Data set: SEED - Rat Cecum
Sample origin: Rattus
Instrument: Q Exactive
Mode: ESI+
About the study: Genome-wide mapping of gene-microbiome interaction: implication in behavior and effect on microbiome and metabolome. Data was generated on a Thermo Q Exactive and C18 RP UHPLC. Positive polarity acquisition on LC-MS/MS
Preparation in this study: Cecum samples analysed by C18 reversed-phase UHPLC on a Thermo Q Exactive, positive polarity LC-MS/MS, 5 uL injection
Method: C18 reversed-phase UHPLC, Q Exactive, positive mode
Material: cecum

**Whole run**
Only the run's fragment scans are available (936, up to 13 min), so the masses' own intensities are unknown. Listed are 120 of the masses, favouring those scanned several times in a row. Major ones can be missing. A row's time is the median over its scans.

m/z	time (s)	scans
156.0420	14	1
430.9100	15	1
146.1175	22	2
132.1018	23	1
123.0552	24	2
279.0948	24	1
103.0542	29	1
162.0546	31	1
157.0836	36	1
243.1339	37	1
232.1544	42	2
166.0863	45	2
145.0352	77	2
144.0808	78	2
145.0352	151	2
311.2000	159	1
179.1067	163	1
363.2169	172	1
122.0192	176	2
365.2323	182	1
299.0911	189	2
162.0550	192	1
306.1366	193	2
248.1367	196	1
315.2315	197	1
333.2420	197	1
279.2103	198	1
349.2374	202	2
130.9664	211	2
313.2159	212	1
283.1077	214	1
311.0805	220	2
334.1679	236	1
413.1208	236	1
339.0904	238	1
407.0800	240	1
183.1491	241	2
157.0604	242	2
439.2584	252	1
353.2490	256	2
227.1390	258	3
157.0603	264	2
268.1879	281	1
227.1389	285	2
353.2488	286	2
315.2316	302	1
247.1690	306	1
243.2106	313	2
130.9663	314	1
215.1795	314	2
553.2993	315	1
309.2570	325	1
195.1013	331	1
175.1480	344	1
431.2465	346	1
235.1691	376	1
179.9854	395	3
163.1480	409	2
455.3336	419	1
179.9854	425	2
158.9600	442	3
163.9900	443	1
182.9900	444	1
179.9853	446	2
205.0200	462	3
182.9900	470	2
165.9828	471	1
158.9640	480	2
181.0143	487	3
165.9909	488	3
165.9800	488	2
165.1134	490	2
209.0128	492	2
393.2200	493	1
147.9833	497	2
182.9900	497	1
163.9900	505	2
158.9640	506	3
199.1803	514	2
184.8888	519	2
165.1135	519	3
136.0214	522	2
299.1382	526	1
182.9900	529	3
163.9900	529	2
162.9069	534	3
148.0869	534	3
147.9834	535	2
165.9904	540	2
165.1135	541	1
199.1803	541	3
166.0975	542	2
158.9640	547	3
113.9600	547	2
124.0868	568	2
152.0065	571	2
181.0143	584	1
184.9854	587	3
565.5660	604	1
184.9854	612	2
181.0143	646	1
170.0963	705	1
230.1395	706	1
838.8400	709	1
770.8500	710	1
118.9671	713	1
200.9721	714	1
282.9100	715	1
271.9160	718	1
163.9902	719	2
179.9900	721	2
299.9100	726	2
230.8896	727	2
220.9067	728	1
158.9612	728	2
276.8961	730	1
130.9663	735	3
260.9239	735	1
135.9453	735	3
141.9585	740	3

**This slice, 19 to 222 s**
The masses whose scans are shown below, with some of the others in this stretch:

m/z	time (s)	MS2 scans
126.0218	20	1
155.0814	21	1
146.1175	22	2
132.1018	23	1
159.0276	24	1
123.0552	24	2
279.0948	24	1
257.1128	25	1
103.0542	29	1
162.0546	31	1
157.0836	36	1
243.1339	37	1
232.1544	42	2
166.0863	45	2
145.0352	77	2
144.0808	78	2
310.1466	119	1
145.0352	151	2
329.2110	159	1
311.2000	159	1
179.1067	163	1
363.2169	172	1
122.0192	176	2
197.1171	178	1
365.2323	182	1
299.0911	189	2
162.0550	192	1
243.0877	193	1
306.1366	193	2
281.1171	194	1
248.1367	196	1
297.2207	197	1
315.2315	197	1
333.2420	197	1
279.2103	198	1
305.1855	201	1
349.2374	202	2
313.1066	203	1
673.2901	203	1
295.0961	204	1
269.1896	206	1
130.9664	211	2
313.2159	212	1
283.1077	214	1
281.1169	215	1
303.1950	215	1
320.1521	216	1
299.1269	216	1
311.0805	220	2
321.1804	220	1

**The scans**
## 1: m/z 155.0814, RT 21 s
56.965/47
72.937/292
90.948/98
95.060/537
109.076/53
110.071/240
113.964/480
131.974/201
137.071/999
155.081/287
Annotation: C7H11N2O2+; most likely C7H10N2O2 as [M+H]+. No structure assigned.
Peak assignments: m/z 95.060 C5H7N2+ loss of C2H4O2 | m/z 109.076 C6H9N2+ loss of CH2O2 | m/z 137.071 C7H9N2O+ loss of H2O | m/z 155.081 precursor

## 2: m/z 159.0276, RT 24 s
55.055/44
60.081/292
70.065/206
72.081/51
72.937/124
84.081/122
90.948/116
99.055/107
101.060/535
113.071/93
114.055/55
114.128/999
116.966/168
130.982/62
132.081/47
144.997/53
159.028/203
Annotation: Reads as inorganic or metal-containing ion. A better scan would help confirm this.

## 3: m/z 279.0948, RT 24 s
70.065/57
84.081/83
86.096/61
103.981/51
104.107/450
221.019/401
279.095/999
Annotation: C11H16N2NaO5+; most likely C11H16N2O5 as [M+Na]+. No structure assigned. This ion alone may not settle the call.
Peak assignments: m/z 70.065 C4H8N+ | m/z 84.081 C5H10N+ | m/z 86.096 C5H12N+ | m/z 104.107 C5H14NO+ | m/z 279.095 precursor

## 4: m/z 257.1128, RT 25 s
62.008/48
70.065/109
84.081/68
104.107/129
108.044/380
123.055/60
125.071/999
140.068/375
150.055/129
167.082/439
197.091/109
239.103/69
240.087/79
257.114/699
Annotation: Elutes with scan 3, and the two masses fit one molecule, C11H16N2O5, as [M+Na]+ there and [M+H]+ here. Tentatively 1-(beta-Ribofuranosyl)-1,4-dihydronicotinamide, NC(=O)C1=CN(C2OC(CO)C(O)C2O)C=CC1 (C11H16N2O5, [M+H]+).
Chance of each structure for C11H16N2O5 [M+H]+: 1-(beta-Ribofuranosyl)-1,4-dihydronicotinamide, NC(=O)C1=CN(C2OC(CO)C(O)C2O)C=CC1, p=0.53 | O=C(NC1OC(CO)C(O)C1O)C1C=NC=CC1, p=0.06 | other, p=0.41
Peak assignments: m/z 70.065 C4H8N+ | m/z 84.081 C5H10N+ | m/z 104.107 C5H14NO+ | m/z 108.044 C6H6NO+ | m/z 123.055 C6H7N2O+ | m/z 125.071 C6H9N2O+ | m/z 150.055 C8H8NO2+ | m/z 167.082 C8H11N2O2+ loss of C3H6O3 | m/z 197.091 C9H13N2O3+ loss of C2H4O2 | m/z 239.103 C11H15N2O4+ loss of H2O | m/z 240.087 C11H14NO5+ loss of NH3 | m/z 257.114 precursor

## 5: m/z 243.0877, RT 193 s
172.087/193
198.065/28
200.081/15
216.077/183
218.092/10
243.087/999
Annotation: [M+H]+ of C12H10N4O2: lumichrome, Cc1cc2nc3[nH]c(=O)[nH]c(=O)c3nc2cc1C. Likely class: Pteridines and derivatives.
Chance of each structure for C12H10N4O2 [M+H]+: lumichrome, Cc1cc2nc3[nH]c(=O)[nH]c(=O)c3nc2cc1C, p=0.95 | other, p=0.05
Peak assignments: m/z 172.087 C10H10N3+ loss of C2HNO2 | m/z 198.065 C11H8N3O+ loss of CH3NO | m/z 200.081 C11H10N3O+ loss of HNCO | m/z 216.077 C11H10N3O2+ loss of HCN | m/z 243.087 precursor

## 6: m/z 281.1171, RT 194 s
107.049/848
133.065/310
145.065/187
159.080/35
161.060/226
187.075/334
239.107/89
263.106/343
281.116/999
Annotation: Composition C18H17O3+; not identified further.
Peak assignments: m/z 107.049 C7H7O+ | m/z 133.065 C9H9O+ | m/z 145.065 C10H9O+ | m/z 159.080 C11H11O+ | m/z 161.060 C10H9O2+ | m/z 187.075 C12H11O2+ loss of C6H6O | m/z 239.107 C16H15O2+ loss of C2H2O | m/z 263.106 C18H15O2+ loss of H2O | m/z 281.116 precursor

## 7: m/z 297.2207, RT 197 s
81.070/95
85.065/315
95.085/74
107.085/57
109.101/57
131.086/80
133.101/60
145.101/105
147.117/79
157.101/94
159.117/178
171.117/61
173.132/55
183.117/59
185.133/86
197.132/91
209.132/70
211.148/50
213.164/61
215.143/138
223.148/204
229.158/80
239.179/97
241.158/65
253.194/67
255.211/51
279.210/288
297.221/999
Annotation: Composition C21H29O+; not identified further. Likely class: Steroids and steroid derivatives.
Peak assignments: m/z 81.070 C6H9+ | m/z 85.065 C5H9O+ | m/z 95.085 C7H11+ | m/z 107.085 C8H11+ | m/z 109.101 C8H13+ | m/z 131.086 C10H11+ | m/z 133.101 C10H13+ | m/z 145.101 C11H13+ | m/z 147.117 C11H15+ | m/z 157.101 C12H13+ | m/z 159.117 C12H15+ | m/z 171.117 C13H15+ | m/z 173.132 C13H17+ | m/z 183.117 C14H15+ | m/z 185.133 C14H17+ | m/z 197.132 C15H17+ | m/z 209.132 C16H17+ loss of C5H12O | m/z 211.148 C16H19+ loss of C5H10O | m/z 213.164 C16H21+ loss of C5H8O | m/z 215.143 C15H19O+ loss of C6H10 | m/z 223.148 C17H19+ loss of C4H10O | m/z 229.158 C16H21O+ loss of C5H8 | m/z 239.179 C18H23+ loss of C3H6O | m/z 241.158 C17H21O+ loss of C4H8 | m/z 253.194 C19H25+ loss of C2H4O | m/z 255.211 C19H27+ loss of C2H2O | m/z 279.210 C21H27+ loss of H2O | m/z 297.221 precursor

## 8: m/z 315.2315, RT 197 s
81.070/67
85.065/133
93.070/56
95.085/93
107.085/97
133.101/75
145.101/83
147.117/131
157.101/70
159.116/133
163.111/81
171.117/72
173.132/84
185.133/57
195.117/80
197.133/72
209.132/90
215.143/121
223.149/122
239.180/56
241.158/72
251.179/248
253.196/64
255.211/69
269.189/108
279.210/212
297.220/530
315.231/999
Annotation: Composition C21H31O2+; not identified further. Likely class: Steroids and steroid derivatives.
Peak assignments: m/z 81.070 C6H9+ | m/z 85.065 C5H9O+ | m/z 93.070 C7H9+ | m/z 95.085 C7H11+ | m/z 107.085 C8H11+ | m/z 133.101 C10H13+ | m/z 145.101 C11H13+ | m/z 147.117 C11H15+ | m/z 157.101 C12H13+ | m/z 159.116 C12H15+ | m/z 163.111 C11H15O+ | m/z 171.117 C13H15+ | m/z 173.132 C13H17+ | m/z 185.133 C14H17+ | m/z 197.133 C15H17+ | m/z 215.143 C15H19O+ | m/z 239.180 C18H23+ loss of C3H8O2 | m/z 241.158 C17H21O+ loss of C4H10O | m/z 251.179 C19H23+ | m/z 253.196 C19H25+ loss of C2H6O2 | m/z 255.211 C19H27+ loss of C2H4O2 | m/z 269.189 C19H25O+ loss of C2H6O | m/z 279.210 C21H27+ loss of 2 H2O | m/z 297.220 C21H29O+ loss of H2O | m/z 315.231 precursor

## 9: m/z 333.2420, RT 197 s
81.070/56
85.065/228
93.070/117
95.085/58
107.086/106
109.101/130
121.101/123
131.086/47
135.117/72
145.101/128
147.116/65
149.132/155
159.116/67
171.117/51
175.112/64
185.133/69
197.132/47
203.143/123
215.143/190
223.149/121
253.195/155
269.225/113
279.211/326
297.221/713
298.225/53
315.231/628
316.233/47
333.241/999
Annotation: Formula C21H32O3, ion [M+H]+. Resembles Alfaxalone (CC(=O)C1CCC2C3CCC4CC(O)CCC4(C)C3C(=O)CC12C) but not peak for peak; possibly an isomer. Belongs to Lipids and lipid-like molecules / Steroids and steroid derivatives.
Peak assignments: m/z 81.070 C6H9+ | m/z 85.065 C5H9O+ | m/z 93.070 C7H9+ | m/z 95.085 C7H11+ | m/z 107.086 C8H11+ | m/z 109.101 C8H13+ | m/z 121.101 C9H13+ | m/z 131.086 C10H11+ | m/z 135.117 C10H15+ | m/z 145.101 C11H13+ | m/z 147.116 C11H15+ | m/z 149.132 C11H17+ | m/z 159.116 C12H15+ | m/z 171.117 C13H15+ | m/z 185.133 C14H17+ | m/z 215.143 C15H19O+ | m/z 279.211 C21H27+ loss of 3 H2O | m/z 297.221 C21H29O+ loss of 2 H2O | m/z 315.231 C21H31O2+ loss of H2O | m/z 333.241 precursor

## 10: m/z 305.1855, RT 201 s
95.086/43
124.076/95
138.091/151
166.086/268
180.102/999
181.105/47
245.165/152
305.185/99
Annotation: Composition C17H25N2O3+; not identified further.
Peak assignments: m/z 95.086 C7H11+ | m/z 124.076 C7H10NO+ | m/z 138.091 C8H12NO+ | m/z 166.086 C9H12NO2+ | m/z 180.102 C10H14NO2+ | m/z 245.165 C15H21N2O+ loss of C2H4O2 | m/z 305.185 precursor

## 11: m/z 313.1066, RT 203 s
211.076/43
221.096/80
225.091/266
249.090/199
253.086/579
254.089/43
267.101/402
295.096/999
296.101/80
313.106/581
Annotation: C18H17O5+; most likely C18H16O5 as [M+H]+. No structure assigned.
Peak assignments: m/z 211.076 C14H11O2+ | m/z 221.096 C16H13O+ loss of C2H4O4 | m/z 225.091 C15H13O2+ loss of C3H4O3 | m/z 249.090 C17H13O2+ loss of CH2O2 + H2O | m/z 253.086 C16H13O3+ loss of C2H4O2 | m/z 267.101 C17H15O3+ loss of CH2O2 | m/z 295.096 C18H15O4+ loss of H2O | m/z 313.106 precursor

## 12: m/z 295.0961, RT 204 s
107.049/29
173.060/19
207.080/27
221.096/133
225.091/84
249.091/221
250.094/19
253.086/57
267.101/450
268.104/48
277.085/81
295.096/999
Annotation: Elutes with scan 11, and together they fit one molecule, C18H16O5, as [M+H]+ there and [M+H-H2O]+ here. The ion is then C18H15O4+.
Peak assignments: m/z 107.049 C7H7O+ | m/z 173.060 C11H9O2+ | m/z 207.080 C15H11O+ loss of C3H4O3 | m/z 221.096 C16H13O+ loss of C2H2O3 | m/z 225.091 C15H13O2+ loss of C3H2O2 | m/z 249.091 C17H13O2+ loss of CH2O2 | m/z 253.086 C16H13O3+ loss of C2H2O | m/z 267.101 C17H15O3+ loss of CO | m/z 277.085 C18H13O3+ loss of H2O | m/z 295.096 precursor

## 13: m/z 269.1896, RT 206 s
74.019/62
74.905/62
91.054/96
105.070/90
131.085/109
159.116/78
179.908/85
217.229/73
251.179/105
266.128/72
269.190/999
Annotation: Composition C19H25O+; not identified further.
Chance of each structure for C19H24O [M+H]+: 1,7-diphenyl-3-heptanol, OC(CCCCc1ccccc1)CCc1ccccc1, p=0.16 | CC12CCC(C(=CCCc3ccccc3)C1=O)C2(C)C, p=0.03 | other, p=0.81
Peak assignments: m/z 91.054 C7H7+ | m/z 105.070 C8H9+ | m/z 131.085 C10H11+ | m/z 159.116 C12H15+ | m/z 251.179 C19H23+ loss of H2O | m/z 269.190 precursor

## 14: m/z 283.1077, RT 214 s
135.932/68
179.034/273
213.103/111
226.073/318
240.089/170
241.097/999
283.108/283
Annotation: Ion formula probably C16H15N2O3+. This ion alone may not settle the call.
Peak assignments: m/z 213.103 C13H13N2O+ loss of C3H2O2 | m/z 226.073 C13H10N2O2+• | m/z 240.089 C14H12N2O2+• | m/z 241.097 C14H13N2O2+ loss of C2H2O | m/z 283.108 precursor

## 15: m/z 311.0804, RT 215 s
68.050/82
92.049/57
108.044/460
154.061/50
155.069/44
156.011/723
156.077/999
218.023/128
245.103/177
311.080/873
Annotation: Putatively Sulfadimethoxine (C12H14N4O4S, [M+H]+): COc1cc(NS(=O)(=O)c2ccc(N)cc2)nc(OC)n1 Ambiguous: Sulfadoxine (COc1ncnc(NS(=O)(=O)c2ccc(N)cc2)c1OC) fits too. Belongs to Benzenoids / Benzene and substituted derivatives.
Peak assignments: m/z 92.049 C6H6N+ | m/z 108.044 C6H6NO+ | m/z 154.061 C6H8N3O2+ | m/z 156.011 C6H6NO2S+ | m/z 156.077 C6H10N3O2+ | m/z 218.023 C6H8N3O4S+ loss of C6H7N | m/z 245.103 C12H13N4O2+ loss of H2O2S | m/z 311.080 precursor

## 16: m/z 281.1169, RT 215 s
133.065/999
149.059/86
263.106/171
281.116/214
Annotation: Composition C18H17O3+; not identified further. Likely class: Furanoid lignans.
Peak assignments: m/z 133.065 C9H9O+ | m/z 149.059 C9H9O2+ | m/z 263.106 C18H15O2+ loss of H2O | m/z 281.116 precursor

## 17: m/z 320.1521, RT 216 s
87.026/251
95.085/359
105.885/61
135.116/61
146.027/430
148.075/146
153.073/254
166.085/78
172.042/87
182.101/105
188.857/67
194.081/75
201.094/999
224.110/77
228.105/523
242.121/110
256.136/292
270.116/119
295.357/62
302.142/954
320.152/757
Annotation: C14H26NO5S+; most likely C14H25NO5S as [M+H]+. No structure assigned. Likely class: Carboxylic acids and derivatives.
Peak assignments: m/z 87.026 C4H7S+ | m/z 95.085 C7H11+ | m/z 135.116 C10H15+ | m/z 146.027 C5H8NO2S+ | m/z 148.075 C9H10NO+ | m/z 153.073 C9H13S+ | m/z 166.085 C9H12NO2+ | m/z 172.042 C7H10NO2S+ | m/z 182.101 C10H16NS+ | m/z 201.094 C10H17O2S+ | m/z 224.110 C12H18NOS+ | m/z 228.105 C11H18NO2S+ loss of C3H8O3 | m/z 242.121 C12H20NO2S+ loss of C2H6O3 | m/z 256.136 C13H22NO2S+ loss of CH2O2 + H2O | m/z 270.116 C13H20NO3S+ | m/z 302.142 C14H24NO4S+ loss of H2O | m/z 320.152 precursor

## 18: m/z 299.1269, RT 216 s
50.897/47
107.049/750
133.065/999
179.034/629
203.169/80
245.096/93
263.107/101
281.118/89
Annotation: Likely Enterolactone, O=C1OCC(Cc2cccc(O)c2)C1Cc1cccc(O)c1 or a close isomer (C18H18O4, [M+H]+). Likely class: Furanoid lignans.
Chance of each structure for C18H18O4 [M+H]+: Enterolactone, O=C1OCC(Cc2cccc(O)c2)C1Cc1cccc(O)c1, p=0.43 | other, p=0.57
Peak assignments: m/z 107.049 C7H7O+ | m/z 133.065 C9H9O+ | m/z 179.034 C9H7O4+ | m/z 245.096 C18H13O+ loss of 3 H2O | m/z 263.107 C18H15O2+ loss of 2 H2O | m/z 281.118 C18H17O3+ loss of H2O

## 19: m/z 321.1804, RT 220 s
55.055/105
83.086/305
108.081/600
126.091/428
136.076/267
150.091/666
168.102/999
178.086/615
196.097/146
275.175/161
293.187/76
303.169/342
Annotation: C17H25N2O4+; most likely C17H24N2O4 as [M+H]+. No structure assigned.
Peak assignments: m/z 55.055 C4H7+ | m/z 83.086 C6H11+ | m/z 108.081 C7H10N+ | m/z 126.091 C7H12NO+ | m/z 136.076 C8H10NO+ | m/z 150.091 C9H12NO+ | m/z 168.102 C9H14NO2+ | m/z 178.086 C10H12NO2+ | m/z 196.097 C10H14NO3+ | m/z 275.175 C16H23N2O2+ loss of CH2O2

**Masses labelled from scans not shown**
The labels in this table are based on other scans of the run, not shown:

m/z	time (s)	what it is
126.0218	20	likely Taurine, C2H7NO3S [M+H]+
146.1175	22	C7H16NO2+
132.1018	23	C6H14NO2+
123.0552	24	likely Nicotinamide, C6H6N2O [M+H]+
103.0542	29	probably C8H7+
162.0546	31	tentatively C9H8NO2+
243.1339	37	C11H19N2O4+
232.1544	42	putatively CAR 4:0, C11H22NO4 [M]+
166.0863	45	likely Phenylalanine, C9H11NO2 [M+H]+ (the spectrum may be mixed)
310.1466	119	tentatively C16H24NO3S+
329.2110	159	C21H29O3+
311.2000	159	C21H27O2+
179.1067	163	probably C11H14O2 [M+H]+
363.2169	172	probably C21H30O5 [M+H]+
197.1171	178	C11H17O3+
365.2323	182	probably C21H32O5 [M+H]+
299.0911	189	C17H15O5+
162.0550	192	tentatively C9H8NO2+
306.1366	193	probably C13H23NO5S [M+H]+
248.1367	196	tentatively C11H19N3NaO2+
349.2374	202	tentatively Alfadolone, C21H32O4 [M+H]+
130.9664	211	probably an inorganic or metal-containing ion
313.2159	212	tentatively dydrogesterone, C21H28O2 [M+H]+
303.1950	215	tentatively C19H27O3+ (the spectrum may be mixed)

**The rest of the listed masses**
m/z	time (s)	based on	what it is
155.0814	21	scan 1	probably C7H10N2O2 [M+H]+
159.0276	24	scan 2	probably an inorganic or metal-containing ion
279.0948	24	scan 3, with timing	probably [M+Na]+ of the molecule that gives 257.1128 (C11H16N2O5)
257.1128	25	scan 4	tentatively 1-(beta-Ribofuranosyl)-1,4-dihydronicotinamide, C11H16N2O5 [M+H]+
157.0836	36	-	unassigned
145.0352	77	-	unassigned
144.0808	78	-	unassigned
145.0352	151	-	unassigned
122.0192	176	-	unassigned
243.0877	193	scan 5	lumichrome, C12H10N4O2 [M+H]+
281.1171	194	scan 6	C18H17O3+
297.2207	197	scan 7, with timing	probably [M+H-2H2O]+ of the molecule that gives 333.2420 (tentatively Alfaxalone or an isomer)
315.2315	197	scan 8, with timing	probably [M+H-H2O]+ of the molecule that gives 333.2420 (tentatively Alfaxalone or an isomer)
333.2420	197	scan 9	tentatively Alfaxalone or an isomer, C21H32O3 [M+H]+
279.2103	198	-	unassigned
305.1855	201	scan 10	C17H25N2O3+
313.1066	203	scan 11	probably C18H16O5 [M+H]+
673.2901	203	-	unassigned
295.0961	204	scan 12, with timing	probably [M+H-H2O]+ of the molecule that gives 313.1066 (C18H16O5)
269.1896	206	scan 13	C19H25O+
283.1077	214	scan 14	tentatively C16H15N2O3+
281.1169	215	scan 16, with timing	probably [M+H-H2O]+ of the molecule that gives 299.1269 (likely Enterolactone or an isomer)
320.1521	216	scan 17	probably C14H25NO5S [M+H]+
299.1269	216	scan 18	likely Enterolactone or an isomer, C18H18O4 [M+H]+
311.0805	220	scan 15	putatively Sulfadimethoxine or an isomer, C12H14N4O4S [M+H]+, often an added standard
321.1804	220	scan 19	probably C17H24N2O4 [M+H]+

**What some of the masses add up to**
- At 25 s, 2 masses probably come from one molecule, tentatively 1-(beta-Ribofuranosyl)-1,4-dihydronicotinamide (C11H16N2O5): 257.1128 [M+H]+ and 279.0948 [M+Na]+.
- At 197 s, 3 masses probably come from one molecule, tentatively Alfaxalone or an isomer (C21H32O3): 333.2420 [M+H]+, 315.2315 [M+H-H2O]+ and 297.2207 [M+H-2H2O]+.
- At 203 s, 2 masses probably come from one molecule, C18H16O5: 313.1066 [M+H]+ and 295.0961 [M+H-H2O]+.
- At 216 s, 2 masses probably come from one molecule, likely Enterolactone or an isomer (C18H18O4): 299.1269 [M+H]+ and 281.1169 [M+H-H2O]+.